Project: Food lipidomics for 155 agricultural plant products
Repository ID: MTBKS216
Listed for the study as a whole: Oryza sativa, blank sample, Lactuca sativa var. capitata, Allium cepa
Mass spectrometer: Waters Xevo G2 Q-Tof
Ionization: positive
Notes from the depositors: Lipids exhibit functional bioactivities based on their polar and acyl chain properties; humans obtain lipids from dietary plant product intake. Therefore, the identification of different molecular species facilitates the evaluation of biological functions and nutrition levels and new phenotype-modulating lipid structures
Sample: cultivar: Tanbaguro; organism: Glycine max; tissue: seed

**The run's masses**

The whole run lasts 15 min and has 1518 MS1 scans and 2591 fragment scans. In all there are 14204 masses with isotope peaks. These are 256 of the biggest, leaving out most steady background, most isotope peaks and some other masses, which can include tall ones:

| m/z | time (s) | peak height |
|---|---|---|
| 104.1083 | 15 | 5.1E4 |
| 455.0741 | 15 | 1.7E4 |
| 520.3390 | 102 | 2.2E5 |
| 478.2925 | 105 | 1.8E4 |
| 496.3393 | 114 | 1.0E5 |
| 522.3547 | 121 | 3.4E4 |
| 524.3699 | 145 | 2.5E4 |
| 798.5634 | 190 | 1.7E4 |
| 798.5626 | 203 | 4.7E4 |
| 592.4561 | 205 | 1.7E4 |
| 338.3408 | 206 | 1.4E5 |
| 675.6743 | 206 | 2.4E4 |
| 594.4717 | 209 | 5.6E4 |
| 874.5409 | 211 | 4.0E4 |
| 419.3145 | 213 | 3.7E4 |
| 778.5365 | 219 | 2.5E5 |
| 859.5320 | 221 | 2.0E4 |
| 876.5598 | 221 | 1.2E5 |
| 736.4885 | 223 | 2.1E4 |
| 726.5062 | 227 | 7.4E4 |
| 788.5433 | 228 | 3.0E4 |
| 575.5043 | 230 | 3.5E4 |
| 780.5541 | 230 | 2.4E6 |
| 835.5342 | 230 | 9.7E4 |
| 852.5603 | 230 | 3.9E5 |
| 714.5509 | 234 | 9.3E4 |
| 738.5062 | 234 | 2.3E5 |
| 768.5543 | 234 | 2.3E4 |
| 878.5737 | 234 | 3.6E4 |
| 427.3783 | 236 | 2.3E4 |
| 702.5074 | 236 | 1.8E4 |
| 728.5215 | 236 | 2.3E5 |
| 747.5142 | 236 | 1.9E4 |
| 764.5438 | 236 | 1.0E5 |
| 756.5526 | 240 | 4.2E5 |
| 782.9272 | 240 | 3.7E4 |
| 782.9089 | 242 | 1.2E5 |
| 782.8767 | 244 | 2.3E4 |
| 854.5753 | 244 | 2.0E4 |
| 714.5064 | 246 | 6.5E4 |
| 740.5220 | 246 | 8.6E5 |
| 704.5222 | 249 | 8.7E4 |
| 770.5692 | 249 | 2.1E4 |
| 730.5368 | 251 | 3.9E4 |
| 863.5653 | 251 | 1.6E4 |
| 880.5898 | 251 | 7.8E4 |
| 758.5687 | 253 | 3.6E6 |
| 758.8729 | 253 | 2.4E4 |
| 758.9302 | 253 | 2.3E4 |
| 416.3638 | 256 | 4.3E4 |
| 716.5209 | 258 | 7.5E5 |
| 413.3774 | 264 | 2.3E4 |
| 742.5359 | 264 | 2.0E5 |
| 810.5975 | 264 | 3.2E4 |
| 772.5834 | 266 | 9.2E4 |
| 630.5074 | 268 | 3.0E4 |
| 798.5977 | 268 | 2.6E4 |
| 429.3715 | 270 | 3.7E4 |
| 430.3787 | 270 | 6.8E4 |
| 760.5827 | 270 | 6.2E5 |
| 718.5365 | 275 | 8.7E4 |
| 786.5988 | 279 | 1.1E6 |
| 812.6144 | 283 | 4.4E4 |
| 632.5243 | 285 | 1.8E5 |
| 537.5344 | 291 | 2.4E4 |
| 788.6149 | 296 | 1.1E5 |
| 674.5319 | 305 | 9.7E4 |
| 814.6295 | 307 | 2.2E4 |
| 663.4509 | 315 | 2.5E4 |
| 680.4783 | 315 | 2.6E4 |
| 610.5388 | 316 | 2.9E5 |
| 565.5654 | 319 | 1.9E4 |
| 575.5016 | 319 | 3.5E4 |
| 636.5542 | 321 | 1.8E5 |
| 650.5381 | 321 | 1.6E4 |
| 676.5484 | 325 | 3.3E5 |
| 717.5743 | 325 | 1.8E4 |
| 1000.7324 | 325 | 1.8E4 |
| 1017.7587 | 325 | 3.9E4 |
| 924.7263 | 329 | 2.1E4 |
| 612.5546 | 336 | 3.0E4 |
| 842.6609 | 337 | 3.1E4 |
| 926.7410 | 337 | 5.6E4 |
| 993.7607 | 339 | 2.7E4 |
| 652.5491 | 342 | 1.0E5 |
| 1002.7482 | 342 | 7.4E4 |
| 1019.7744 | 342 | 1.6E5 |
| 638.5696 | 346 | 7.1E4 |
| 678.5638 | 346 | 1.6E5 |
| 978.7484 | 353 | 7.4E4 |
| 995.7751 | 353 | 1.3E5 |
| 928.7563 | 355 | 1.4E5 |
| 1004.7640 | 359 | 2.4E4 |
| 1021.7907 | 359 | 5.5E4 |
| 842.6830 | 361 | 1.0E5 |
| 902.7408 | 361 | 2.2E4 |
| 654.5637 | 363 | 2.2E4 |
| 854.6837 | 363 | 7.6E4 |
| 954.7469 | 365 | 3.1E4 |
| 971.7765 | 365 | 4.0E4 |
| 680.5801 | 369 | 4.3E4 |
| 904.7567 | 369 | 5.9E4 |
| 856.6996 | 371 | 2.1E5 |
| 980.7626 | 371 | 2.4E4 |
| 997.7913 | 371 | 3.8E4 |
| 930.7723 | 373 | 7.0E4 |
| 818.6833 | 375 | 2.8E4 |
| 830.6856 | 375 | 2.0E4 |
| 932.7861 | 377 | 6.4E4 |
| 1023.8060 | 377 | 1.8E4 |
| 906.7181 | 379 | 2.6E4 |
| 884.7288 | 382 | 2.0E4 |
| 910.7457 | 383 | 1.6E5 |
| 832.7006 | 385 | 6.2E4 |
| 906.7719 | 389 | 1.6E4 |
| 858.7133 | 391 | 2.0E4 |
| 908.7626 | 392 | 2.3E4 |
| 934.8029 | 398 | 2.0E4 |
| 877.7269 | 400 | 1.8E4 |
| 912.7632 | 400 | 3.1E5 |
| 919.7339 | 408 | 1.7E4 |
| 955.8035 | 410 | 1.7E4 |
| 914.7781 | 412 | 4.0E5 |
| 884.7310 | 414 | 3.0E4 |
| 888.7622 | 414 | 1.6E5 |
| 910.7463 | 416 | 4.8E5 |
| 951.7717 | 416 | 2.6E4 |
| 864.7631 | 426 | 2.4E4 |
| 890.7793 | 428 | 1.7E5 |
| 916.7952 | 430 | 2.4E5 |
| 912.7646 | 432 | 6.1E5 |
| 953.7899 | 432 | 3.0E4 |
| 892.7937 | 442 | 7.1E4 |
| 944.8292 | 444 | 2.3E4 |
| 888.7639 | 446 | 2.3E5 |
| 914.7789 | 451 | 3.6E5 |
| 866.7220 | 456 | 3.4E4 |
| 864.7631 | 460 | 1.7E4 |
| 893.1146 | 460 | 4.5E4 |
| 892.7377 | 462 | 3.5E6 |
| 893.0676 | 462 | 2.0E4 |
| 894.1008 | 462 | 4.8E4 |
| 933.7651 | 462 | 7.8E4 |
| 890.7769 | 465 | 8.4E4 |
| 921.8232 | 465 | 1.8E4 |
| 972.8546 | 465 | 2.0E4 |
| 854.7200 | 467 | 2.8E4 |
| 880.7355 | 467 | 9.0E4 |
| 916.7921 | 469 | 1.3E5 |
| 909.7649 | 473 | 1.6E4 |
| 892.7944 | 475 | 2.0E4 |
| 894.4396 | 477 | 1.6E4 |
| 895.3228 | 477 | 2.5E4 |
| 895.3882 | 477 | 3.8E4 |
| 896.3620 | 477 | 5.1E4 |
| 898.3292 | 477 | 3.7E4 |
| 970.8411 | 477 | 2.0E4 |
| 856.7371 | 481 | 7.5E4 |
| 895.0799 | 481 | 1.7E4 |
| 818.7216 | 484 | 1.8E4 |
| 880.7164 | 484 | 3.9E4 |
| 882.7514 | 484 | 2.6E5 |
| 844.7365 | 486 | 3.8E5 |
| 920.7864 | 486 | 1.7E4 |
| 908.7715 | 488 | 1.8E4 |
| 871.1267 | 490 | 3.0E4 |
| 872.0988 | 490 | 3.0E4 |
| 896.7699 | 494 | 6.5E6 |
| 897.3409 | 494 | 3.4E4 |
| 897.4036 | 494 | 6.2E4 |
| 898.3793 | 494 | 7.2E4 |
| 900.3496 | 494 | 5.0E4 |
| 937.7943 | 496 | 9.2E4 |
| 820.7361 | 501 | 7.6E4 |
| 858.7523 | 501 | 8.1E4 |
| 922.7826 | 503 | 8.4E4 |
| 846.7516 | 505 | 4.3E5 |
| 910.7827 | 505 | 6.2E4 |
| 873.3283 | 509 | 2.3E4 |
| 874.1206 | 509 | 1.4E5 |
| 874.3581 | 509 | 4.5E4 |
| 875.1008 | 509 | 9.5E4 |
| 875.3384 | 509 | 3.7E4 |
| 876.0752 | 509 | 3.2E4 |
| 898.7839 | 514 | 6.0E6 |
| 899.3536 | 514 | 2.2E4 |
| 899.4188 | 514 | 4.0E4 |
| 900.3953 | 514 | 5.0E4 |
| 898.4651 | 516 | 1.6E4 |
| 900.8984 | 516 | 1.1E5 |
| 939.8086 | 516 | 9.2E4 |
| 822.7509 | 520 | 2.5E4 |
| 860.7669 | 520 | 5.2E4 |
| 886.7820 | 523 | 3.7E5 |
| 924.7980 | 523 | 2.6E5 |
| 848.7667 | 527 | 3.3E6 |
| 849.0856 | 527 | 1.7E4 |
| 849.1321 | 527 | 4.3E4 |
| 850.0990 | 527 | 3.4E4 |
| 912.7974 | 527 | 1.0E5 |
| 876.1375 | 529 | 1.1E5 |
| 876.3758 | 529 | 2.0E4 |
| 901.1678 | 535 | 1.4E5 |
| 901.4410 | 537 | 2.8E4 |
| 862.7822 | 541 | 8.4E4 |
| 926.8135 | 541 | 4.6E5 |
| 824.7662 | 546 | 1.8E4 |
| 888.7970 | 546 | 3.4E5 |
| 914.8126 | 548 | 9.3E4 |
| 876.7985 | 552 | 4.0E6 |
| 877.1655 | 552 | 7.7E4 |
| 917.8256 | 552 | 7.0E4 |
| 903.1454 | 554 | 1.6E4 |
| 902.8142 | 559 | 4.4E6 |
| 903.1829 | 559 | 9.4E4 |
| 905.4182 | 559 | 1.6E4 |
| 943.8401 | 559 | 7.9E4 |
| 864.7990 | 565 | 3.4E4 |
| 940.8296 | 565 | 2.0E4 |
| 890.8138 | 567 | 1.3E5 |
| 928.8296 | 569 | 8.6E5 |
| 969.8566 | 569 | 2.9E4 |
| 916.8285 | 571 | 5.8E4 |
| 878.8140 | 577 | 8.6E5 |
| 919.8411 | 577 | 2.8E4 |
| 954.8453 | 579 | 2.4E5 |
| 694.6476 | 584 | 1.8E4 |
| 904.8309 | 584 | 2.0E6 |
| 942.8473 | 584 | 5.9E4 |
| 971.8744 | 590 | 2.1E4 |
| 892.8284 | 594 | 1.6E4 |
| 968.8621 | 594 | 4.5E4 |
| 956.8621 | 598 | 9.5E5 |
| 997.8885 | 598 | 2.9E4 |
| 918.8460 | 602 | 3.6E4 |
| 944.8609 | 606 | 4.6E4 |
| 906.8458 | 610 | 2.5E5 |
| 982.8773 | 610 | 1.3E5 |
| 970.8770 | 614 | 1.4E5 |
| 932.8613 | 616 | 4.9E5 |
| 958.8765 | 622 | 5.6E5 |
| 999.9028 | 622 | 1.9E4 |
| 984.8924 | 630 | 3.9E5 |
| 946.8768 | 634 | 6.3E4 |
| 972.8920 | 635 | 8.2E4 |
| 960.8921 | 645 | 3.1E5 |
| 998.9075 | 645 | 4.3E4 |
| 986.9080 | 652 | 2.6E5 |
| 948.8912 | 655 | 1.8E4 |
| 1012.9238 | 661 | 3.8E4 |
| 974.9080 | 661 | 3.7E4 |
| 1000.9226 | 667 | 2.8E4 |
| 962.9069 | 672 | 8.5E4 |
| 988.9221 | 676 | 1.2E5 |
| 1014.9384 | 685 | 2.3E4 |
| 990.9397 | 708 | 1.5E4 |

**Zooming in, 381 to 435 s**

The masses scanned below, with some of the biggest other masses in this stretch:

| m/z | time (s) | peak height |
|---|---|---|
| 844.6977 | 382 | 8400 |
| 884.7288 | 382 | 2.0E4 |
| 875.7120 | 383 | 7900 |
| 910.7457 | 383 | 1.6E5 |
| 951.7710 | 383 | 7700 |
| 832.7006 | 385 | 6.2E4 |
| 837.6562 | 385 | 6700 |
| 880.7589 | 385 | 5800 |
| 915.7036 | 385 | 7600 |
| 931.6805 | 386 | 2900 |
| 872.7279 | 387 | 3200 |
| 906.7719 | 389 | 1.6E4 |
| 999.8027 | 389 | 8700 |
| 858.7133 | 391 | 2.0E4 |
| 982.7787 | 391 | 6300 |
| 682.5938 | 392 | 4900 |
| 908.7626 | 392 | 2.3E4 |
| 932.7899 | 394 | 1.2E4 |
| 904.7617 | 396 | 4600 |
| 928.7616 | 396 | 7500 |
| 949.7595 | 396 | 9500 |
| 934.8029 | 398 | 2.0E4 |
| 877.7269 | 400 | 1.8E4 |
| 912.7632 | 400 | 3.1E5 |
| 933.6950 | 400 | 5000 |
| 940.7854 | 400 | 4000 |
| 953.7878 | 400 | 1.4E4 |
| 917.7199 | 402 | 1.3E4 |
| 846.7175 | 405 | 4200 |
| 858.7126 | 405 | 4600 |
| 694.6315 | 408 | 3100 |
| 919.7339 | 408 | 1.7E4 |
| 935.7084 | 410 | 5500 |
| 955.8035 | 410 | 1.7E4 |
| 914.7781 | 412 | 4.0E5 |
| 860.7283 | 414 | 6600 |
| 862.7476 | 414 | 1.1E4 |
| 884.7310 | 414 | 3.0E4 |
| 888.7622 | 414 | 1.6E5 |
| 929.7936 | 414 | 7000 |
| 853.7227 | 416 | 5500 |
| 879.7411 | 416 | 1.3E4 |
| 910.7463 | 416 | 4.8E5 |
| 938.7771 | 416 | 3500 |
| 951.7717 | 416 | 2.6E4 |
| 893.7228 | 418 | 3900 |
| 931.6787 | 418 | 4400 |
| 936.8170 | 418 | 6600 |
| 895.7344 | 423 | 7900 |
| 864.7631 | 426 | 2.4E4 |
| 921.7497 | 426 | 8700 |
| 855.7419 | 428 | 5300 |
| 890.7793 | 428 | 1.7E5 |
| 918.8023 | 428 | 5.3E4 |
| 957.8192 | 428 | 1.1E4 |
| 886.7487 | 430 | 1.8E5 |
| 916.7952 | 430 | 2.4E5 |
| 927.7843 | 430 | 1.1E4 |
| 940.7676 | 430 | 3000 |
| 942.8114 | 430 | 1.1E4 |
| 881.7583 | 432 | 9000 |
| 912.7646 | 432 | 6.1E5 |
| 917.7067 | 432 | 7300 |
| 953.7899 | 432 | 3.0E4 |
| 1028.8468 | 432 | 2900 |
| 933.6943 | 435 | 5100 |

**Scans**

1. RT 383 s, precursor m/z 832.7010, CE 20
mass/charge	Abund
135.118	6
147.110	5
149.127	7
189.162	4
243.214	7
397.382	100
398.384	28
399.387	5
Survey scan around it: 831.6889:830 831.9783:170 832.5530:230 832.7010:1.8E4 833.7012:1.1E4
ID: Neutral formula C51H90O7 ([M+NH4]+); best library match Sitoindoside I, SMILES CCCCCCCCCCCCCCCC(=O)OCC1OC(OC2CCC3(C)C(=CCC4C3CCC3(C)C(C(C)CCC(CC)C(C)C)CCC43)C2)C(O)C(O)C1O. Branching and double-bond position are not determined by this spectrum.
Annotated peaks:
- 397.382 = C29H49+
- 135.118 = C10H15+

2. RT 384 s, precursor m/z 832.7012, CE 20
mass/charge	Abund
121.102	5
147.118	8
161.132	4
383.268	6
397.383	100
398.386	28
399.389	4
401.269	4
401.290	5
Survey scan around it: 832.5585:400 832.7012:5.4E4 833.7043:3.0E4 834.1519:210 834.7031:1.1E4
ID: Neutral formula C51H90O7 ([M+NH4]+); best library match Sitoindoside I, SMILES CCCCCCCCCCCCCCCC(=O)OCC1OC(OC2CCC3(C)C(=CCC4C3CCC3(C)C(C(C)CCC(CC)C(C)C)CCC43)C2)C(O)C(O)C1O. The spectrum does not place double bonds or branches. (Lipids and lipid-like molecules > Steroids and steroid derivatives).
Annotated peaks:
- 401.290 = C22H41O6+
- 397.383 = C29H49+
- 161.132 = C12H17+
- 147.118 = C11H15+
- 121.102 = C9H13+

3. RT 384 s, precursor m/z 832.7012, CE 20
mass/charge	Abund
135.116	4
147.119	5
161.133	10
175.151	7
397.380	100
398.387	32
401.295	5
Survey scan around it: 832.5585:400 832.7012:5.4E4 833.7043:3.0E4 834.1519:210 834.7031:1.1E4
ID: Sitoindoside I, C51H90O7, [M+NH4]+, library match (level 2). SMILES CCCCCCCCCCCCCCCC(=O)OCC1OC(OC2CCC3(C)C(=CCC4C3CCC3(C)C(C(C)CCC(CC)C(C)C)CCC43)C2)C(O)C(O)C1O Chain, branch and double-bond positions are not determined. Class: Steroids and steroid derivatives.
Annotated peaks:
- 397.380 = C29H49+
- 161.133 = C12H17+

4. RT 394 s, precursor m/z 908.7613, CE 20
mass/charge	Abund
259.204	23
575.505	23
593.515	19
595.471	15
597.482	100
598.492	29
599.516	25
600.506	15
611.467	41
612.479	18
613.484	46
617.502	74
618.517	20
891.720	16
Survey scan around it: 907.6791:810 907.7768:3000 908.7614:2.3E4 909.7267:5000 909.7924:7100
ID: Formula: undetermined. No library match.

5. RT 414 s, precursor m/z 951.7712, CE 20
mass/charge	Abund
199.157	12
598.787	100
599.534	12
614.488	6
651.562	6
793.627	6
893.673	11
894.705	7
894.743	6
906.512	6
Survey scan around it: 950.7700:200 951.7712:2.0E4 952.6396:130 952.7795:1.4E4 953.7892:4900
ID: Tentative composition C59H103N2O7+. Another ion of the same compound would help confirm this.

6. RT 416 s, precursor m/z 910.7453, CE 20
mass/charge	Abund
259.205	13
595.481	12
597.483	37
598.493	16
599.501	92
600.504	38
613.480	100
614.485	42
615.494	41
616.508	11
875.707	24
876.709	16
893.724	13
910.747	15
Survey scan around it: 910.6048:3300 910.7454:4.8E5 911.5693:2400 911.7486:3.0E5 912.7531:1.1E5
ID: [M+NH4]+ of TG 54:7;O, C57H96O7; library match, given at the level the spectrum supports. Sum composition; the individual chains are not resolved.
Annotated peaks:
- 910.747 = C57H100NO7+ precursor
- 893.724 = C57H97O7+
- 875.707 = C57H95O6+
- 613.480 = C39H65O5+
- 599.501 = C39H67O4+
- 598.493 = C39H66O4+•
- 259.205 = C18H27O+

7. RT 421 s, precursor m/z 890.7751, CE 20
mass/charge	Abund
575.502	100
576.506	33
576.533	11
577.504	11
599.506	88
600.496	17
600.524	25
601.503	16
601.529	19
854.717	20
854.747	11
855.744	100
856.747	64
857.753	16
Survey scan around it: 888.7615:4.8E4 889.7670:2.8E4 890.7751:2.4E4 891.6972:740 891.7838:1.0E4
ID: C55H104NO7+; most likely C55H100O7 as [M+NH4]+. No structure assigned. Class: Glycerolipids.
Annotated peaks:
- 856.747 = C55H100O6+•
- 855.744 = C55H99O6+
- 601.503 = C35H69O7+
- 576.533 = C37H70NO3+
- 575.502 = C37H67O4+

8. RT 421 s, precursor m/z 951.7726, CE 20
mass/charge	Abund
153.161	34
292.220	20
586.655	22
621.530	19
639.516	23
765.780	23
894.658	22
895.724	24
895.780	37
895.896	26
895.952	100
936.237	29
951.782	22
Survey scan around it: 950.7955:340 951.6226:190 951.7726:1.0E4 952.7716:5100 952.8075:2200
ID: The ion is C59H103N2O7+. Another ion of the same compound would help confirm this.

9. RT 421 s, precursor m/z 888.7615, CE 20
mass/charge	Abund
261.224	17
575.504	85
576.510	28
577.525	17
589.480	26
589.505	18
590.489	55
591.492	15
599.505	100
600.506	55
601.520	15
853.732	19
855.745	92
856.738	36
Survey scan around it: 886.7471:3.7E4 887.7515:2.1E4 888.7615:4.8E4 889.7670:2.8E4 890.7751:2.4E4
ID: Tentative composition C55H102NO7+. Class: Glycerolipids. This scan alone may not settle the call.
Annotated peaks:
- 856.738 = C54H98NO6+
- 853.732 = C55H97O6+
- 601.520 = C39H69O4+
- 599.505 = C39H67O4+
- 590.489 = C37H66O5+•
- 589.505 = C34H69O7+
- 589.480 = C37H65O5+
- 575.504 = C37H67O4+

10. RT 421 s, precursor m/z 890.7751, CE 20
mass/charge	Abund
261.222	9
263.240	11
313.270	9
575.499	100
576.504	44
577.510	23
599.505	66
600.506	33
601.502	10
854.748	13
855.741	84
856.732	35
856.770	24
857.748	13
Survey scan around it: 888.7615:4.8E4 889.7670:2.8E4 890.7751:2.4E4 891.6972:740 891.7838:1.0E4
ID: The ion is C55H104NO7+. This scan alone may not settle the call.

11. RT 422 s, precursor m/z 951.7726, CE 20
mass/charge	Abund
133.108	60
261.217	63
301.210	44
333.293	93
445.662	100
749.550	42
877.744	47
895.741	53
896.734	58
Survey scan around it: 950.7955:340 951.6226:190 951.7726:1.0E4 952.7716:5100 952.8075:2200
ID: The ion is C59H103N2O7+. Another ion of the same compound would help confirm this.

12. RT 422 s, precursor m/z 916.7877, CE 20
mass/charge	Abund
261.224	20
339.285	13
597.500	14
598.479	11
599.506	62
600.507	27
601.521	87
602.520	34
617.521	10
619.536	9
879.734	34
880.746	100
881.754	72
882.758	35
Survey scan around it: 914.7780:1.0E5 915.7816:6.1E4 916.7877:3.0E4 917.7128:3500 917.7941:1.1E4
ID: The ion is C57H106NO7+. Class: Glycerolipids. This scan alone may not settle the call.
Annotated peaks:
- 881.754 = C57H101O6+
- 880.746 = C57H100O6+•
- 601.521 = C39H69O4+
- 599.506 = C39H67O4+

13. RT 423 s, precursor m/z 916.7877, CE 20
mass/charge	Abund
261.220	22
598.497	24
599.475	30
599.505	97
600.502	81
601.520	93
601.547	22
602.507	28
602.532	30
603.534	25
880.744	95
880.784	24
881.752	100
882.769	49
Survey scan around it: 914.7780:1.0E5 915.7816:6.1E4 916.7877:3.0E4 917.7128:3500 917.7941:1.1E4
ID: The ion is C57H106NO7+. This scan alone may not settle the call.
Annotated peaks:
- 882.769 = C57H102O6+•
- 603.534 = C39H71O4+
- 602.532 = C35H72NO6+
- 601.520 = C39H69O4+
- 600.502 = C38H66NO4+
- 599.505 = C39H67O4+
- 598.497 = C39H66O4+•
- 261.220 = C18H29O+

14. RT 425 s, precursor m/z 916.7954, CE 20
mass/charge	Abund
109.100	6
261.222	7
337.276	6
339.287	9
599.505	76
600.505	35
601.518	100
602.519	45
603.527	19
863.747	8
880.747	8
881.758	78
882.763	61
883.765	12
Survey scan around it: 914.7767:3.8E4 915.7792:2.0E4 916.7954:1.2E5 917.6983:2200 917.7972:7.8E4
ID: Tentative composition C57H106NO7+.
Annotated peaks:
- 882.763 = C57H102O6+•
- 881.758 = C57H101O6+
- 863.747 = C57H99O5+
- 601.518 = C39H69O4+
- 599.505 = C39H67O4+
- 261.222 = C18H29O+

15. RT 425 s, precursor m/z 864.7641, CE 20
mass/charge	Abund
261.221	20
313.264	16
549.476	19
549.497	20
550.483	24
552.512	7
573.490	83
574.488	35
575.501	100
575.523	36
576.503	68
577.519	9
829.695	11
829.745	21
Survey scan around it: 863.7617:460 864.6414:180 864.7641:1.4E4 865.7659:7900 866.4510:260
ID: Tentative composition C53H102NO7+. This scan alone may not settle the call.

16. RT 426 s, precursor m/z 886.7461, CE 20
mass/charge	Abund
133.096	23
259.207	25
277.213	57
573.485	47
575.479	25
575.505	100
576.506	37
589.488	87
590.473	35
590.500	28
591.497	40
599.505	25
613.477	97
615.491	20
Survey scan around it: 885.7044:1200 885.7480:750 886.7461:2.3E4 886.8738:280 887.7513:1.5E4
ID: The ion is C55H100NO7+. Class: Glycerolipids. This scan alone may not settle the call.
Annotated peaks:
- 599.505 = C39H67O4+
- 591.497 = C37H67O5+
- 590.500 = C33H68NO7+
- 575.505 = C37H67O4+
- 573.485 = C37H65O4+

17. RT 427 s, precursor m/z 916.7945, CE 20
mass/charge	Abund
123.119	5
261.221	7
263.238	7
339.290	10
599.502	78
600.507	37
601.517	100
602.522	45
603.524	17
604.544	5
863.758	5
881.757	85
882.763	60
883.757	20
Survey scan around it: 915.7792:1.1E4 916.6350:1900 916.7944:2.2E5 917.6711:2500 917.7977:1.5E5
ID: Tentative composition C57H106NO7+.
Annotated peaks:
- 883.757 = C56H101NO6+•
- 882.763 = C57H102O6+•
- 881.757 = C57H101O6+
- 601.517 = C39H69O4+
- 599.502 = C39H67O4+
- 339.290 = C21H39O3+
- 263.238 = C18H31O+
- 261.221 = C18H29O+

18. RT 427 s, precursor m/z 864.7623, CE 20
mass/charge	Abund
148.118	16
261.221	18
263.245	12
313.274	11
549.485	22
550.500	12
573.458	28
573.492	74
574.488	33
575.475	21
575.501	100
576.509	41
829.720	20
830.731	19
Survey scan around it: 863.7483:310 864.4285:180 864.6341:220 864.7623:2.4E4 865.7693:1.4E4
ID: The ion is C53H102NO7+. Class: Glycerolipids.
Annotated peaks:
- 830.731 = C53H98O6+•
- 576.509 = C37H68O4+•
- 575.501 = C37H67O4+
- 549.485 = C35H65O4+
- 313.274 = C19H37O3+
- 261.221 = C18H29O+

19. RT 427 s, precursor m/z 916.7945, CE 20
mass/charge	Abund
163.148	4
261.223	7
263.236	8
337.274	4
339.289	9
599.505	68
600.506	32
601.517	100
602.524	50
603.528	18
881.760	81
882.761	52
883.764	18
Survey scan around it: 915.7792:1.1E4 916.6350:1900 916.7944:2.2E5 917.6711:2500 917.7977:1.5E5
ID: Tentative composition C57H106NO7+.
Annotated peaks:
- 881.760 = C57H101O6+
- 602.524 = C39H70O4+•
- 601.517 = C39H69O4+
- 599.505 = C39H67O4+
- 339.289 = C21H39O3+
- 337.274 = C21H37O3+
- 263.236 = C18H31O+
- 261.223 = C18H29O+
- 163.148 = C12H19+

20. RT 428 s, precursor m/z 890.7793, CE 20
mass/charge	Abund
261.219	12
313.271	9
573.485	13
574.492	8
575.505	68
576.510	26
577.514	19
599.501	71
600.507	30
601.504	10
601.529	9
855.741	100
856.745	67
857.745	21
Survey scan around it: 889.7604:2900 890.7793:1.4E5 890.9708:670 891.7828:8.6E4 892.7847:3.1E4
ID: C55H104NO7+; most likely C55H100O7 as [M+NH4]+. No structure assigned.

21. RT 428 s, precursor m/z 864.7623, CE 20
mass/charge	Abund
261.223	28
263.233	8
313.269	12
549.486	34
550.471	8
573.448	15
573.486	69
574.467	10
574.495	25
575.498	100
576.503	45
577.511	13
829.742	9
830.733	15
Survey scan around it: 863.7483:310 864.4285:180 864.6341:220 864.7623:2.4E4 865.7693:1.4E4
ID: Tentative composition C53H102NO7+. This scan alone may not settle the call. Some main peaks are unassigned, so the spectrum may be mixed.

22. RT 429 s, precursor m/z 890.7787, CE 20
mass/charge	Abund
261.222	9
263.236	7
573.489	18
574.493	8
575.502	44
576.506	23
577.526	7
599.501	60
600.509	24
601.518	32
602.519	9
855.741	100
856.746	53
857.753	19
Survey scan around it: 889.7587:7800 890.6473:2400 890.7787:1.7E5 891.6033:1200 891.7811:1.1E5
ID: Tentative composition C55H104NO7+.
Annotated peaks:
- 855.741 = C55H99O6+
- 601.518 = C39H69O4+
- 600.509 = C39H68O4+•
- 575.502 = C37H67O4+
- 573.489 = C37H65O4+
- 263.236 = C18H31O+
- 261.222 = C18H29O+

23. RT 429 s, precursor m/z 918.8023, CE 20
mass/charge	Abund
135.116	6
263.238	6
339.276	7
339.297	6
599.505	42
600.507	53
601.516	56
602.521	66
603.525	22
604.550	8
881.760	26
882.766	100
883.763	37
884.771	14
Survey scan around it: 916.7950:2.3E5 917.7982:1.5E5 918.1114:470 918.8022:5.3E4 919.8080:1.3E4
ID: The ion is C57H106NO7+. Class: Glycerolipids. The selected precursor is its M+2 isotope peak.

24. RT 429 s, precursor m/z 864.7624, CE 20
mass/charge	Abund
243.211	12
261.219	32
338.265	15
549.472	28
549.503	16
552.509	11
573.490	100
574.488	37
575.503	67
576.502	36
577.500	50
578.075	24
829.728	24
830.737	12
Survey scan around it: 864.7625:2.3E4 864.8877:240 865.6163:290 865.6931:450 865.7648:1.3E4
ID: Tentative composition C53H102NO7+. This scan alone may not settle the call.
Annotated peaks:
- 830.737 = C53H98O6+•
- 829.728 = C53H97O6+
- 577.500 = C33H69O7+
- 576.502 = C36H66NO4+
- 575.503 = C37H67O4+
- 549.472 = C31H65O7+
- 243.211 = C18H27+

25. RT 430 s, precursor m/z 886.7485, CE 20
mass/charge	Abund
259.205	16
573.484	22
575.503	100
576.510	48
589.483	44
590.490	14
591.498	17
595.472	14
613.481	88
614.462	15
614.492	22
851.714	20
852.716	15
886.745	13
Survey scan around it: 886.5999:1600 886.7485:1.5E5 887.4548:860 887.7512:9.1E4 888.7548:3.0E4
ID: C55H100NO7+; most likely C55H96O7 as [M+NH4]+. No structure assigned.
Annotated peaks:
- 886.745 = C55H100NO7+ precursor
- 852.716 = C55H96O6+•
- 851.714 = C55H95O6+
- 614.492 = C39H66O5+•
- 613.481 = C39H65O5+
- 591.498 = C37H67O5+
- 590.490 = C37H66O5+•
- 589.483 = C37H65O5+
- 576.510 = C37H68O4+•
- 575.503 = C37H67O4+
- 573.484 = C37H65O4+
- 259.205 = C18H27O+

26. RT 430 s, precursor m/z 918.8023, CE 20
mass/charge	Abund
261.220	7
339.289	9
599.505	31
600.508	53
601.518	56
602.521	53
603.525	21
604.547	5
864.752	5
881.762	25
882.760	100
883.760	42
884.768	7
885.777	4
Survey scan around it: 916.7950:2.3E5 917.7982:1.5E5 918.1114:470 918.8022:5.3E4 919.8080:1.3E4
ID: The ion is C57H106NO7+. Class: Glycerolipids. The selected precursor is its M+2 isotope peak.

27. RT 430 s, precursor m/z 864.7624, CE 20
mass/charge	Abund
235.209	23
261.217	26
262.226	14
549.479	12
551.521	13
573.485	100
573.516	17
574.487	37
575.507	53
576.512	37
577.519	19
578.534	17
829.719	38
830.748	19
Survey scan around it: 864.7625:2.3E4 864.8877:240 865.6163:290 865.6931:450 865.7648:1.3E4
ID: Tentative composition C53H102NO7+. Some main peaks are unassigned, so the spectrum may be mixed.

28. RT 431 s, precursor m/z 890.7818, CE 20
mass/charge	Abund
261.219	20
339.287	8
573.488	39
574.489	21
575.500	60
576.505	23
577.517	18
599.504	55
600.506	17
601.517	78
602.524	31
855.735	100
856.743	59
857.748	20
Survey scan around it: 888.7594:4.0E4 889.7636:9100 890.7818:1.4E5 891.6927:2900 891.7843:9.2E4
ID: The ion is C55H104NO7+. Class: Glycerolipids.
Annotated peaks:
- 856.743 = C54H98NO6+
- 602.524 = C39H70O4+•
- 601.517 = C39H69O4+
- 577.517 = C37H69O4+
- 575.500 = C37H67O4+
- 573.488 = C37H65O4+
- 339.287 = C21H39O3+

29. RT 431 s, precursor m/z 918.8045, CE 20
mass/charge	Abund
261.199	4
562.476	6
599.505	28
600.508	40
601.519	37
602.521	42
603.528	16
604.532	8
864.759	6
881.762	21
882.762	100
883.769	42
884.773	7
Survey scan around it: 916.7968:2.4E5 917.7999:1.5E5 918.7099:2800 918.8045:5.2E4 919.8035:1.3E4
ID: Tentative composition C57H106NO7+.

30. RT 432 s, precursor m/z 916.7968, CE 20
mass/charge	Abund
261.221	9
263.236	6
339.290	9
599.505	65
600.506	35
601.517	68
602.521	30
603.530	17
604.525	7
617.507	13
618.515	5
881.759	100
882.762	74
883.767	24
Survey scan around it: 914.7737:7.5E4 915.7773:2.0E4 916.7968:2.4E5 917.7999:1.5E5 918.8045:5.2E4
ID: The ion is C57H106NO7+. Class: Glycerolipids.
Annotated peaks:
- 882.762 = C57H102O6+•
- 881.759 = C57H101O6+
- 601.517 = C39H69O4+
- 599.505 = C39H67O4+
- 339.290 = C21H39O3+
- 263.236 = C18H31O+
- 261.221 = C18H29O+

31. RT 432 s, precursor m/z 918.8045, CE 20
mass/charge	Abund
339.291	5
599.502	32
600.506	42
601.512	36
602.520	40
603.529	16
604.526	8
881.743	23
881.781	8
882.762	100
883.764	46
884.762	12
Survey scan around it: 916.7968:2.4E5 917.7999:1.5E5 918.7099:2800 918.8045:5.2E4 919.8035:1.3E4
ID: The ion is C57H106NO7+. Class: Glycerolipids. The selected precursor is its M+2 isotope peak.

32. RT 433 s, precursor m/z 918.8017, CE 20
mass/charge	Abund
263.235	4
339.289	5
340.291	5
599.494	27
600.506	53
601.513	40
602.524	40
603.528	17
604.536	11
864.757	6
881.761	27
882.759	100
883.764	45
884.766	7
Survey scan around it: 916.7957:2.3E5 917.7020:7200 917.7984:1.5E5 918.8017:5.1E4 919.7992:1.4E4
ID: The ion is C57H106NO7+. The selected precursor is its M+2 isotope peak.

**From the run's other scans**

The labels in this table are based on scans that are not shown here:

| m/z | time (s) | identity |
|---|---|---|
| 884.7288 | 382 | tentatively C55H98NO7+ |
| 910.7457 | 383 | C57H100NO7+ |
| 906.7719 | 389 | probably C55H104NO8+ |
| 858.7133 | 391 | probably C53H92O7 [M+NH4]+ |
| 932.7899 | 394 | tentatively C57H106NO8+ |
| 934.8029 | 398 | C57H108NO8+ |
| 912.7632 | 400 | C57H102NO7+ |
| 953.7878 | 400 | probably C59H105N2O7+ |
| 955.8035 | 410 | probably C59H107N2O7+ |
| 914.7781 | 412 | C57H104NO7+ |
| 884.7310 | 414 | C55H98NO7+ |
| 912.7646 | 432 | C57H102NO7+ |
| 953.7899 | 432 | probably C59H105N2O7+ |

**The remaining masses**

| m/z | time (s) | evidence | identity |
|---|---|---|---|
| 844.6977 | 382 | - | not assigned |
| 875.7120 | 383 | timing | probably [M+H-H2O]+ of the molecule that gives 910.7457 (C57H96O7) |
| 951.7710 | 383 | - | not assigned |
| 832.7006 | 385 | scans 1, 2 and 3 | putatively Sitoindoside I or an isomer, C51H90O7 [M+NH4]+ |
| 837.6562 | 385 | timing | probably [M+Na]+ of the molecule that gives 832.7006 (putatively Sitoindoside I or an isomer) |
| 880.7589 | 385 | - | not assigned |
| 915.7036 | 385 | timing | probably [M+Na]+ of the molecule that gives 910.7457 (C57H96O7) |
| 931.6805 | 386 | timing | probably [M+K]+ of the molecule that gives 910.7457 (C57H96O7) |
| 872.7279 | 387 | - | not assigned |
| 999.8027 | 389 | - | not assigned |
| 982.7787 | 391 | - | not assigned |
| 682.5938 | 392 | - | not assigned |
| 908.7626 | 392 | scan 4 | not assigned |
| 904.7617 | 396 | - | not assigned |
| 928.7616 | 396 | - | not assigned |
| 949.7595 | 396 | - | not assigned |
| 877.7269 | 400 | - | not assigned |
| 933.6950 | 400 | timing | probably [M+K]+ of the molecule that gives 912.7632 (C57H98O7) |
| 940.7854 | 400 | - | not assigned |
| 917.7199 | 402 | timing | probably [M+Na]+ of the molecule that gives 912.7632 (C57H98O7) |
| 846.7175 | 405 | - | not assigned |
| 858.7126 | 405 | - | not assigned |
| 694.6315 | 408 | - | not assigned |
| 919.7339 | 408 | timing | probably [M+Na]+ of the molecule that gives 914.7781 (C57H100O7) |
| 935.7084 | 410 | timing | probably [M+K]+ of the molecule that gives 914.7781 (C57H100O7) |
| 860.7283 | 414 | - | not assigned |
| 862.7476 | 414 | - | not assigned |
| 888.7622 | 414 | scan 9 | tentatively C55H102NO7+ |
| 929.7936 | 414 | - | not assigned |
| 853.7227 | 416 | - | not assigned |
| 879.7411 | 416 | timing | probably [M+H-H2O]+ of the molecule that gives 914.7781 (C57H100O7) |
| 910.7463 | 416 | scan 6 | putatively TG 54:7;O, C57H96O7 [M+NH4]+ |
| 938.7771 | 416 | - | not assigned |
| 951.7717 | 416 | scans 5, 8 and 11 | tentatively C59H103N2O7+ |
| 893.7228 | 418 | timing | probably [M+H]+ of the molecule that gives 910.7463 (putatively TG 54:7;O) |
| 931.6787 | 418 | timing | probably [M+K]+ of the molecule that gives 910.7463 (putatively TG 54:7;O) |
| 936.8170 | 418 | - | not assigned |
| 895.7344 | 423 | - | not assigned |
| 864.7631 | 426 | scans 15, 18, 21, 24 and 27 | tentatively C53H102NO7+ |
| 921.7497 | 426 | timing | probably [M+Na]+ of the molecule that gives 916.7952 (C57H102O7) |
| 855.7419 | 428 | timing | probably [M+H-H2O]+ of the molecule that gives 890.7793 (C55H100O7) |
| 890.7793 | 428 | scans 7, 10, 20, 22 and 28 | probably C55H100O7 [M+NH4]+ |
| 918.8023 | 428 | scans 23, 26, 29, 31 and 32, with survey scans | probably an isotope peak of 916.7952 |
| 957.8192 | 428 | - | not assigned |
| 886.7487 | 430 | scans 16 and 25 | probably C55H96O7 [M+NH4]+ |
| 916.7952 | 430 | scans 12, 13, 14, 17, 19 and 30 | probably C57H106NO7+, which with 921.7497 and 881.7583 fits [M+NH4]+ of C57H102O7 |
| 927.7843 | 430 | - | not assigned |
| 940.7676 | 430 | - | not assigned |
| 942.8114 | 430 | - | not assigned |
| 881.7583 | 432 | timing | probably [M+H-H2O]+ of the molecule that gives 916.7952 (C57H102O7) |
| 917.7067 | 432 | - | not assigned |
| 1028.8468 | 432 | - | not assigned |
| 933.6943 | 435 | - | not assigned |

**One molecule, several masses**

- At 383 s, 4 masses probably come from one molecule, C57H96O7: 910.7457 [M+NH4]+, 915.7036 [M+Na]+, 931.6805 [M+K]+ and 875.7120 [M+H-H2O]+.
- At 385 s, 2 masses probably come from one molecule, putatively Sitoindoside I or an isomer (C51H90O7): 832.7006 [M+NH4]+ and 837.6562 [M+Na]+.
- At 400 s, 3 masses probably come from one molecule, C57H98O7: 912.7632 [M+NH4]+, 917.7199 [M+Na]+ and 933.6950 [M+K]+.
- At 412 s, 4 masses probably come from one molecule, C57H100O7: 914.7781 [M+NH4]+, 919.7339 [M+Na]+, 935.7084 [M+K]+ and 879.7411 [M+H-H2O]+.
- At 416 s, 3 masses probably come from one molecule, putatively TG 54:7;O (C57H96O7): 910.7463 [M+NH4]+, 893.7228 [M+H]+ and 931.6787 [M+K]+.
- At 428 s, 2 masses probably come from one molecule, C55H100O7: 890.7793 [M+NH4]+ and 855.7419 [M+H-H2O]+.
- At 430 s, 3 masses probably come from one molecule, C57H102O7: 916.7952 [M+NH4]+, 921.7497 [M+Na]+ and 881.7583 [M+H-H2O]+.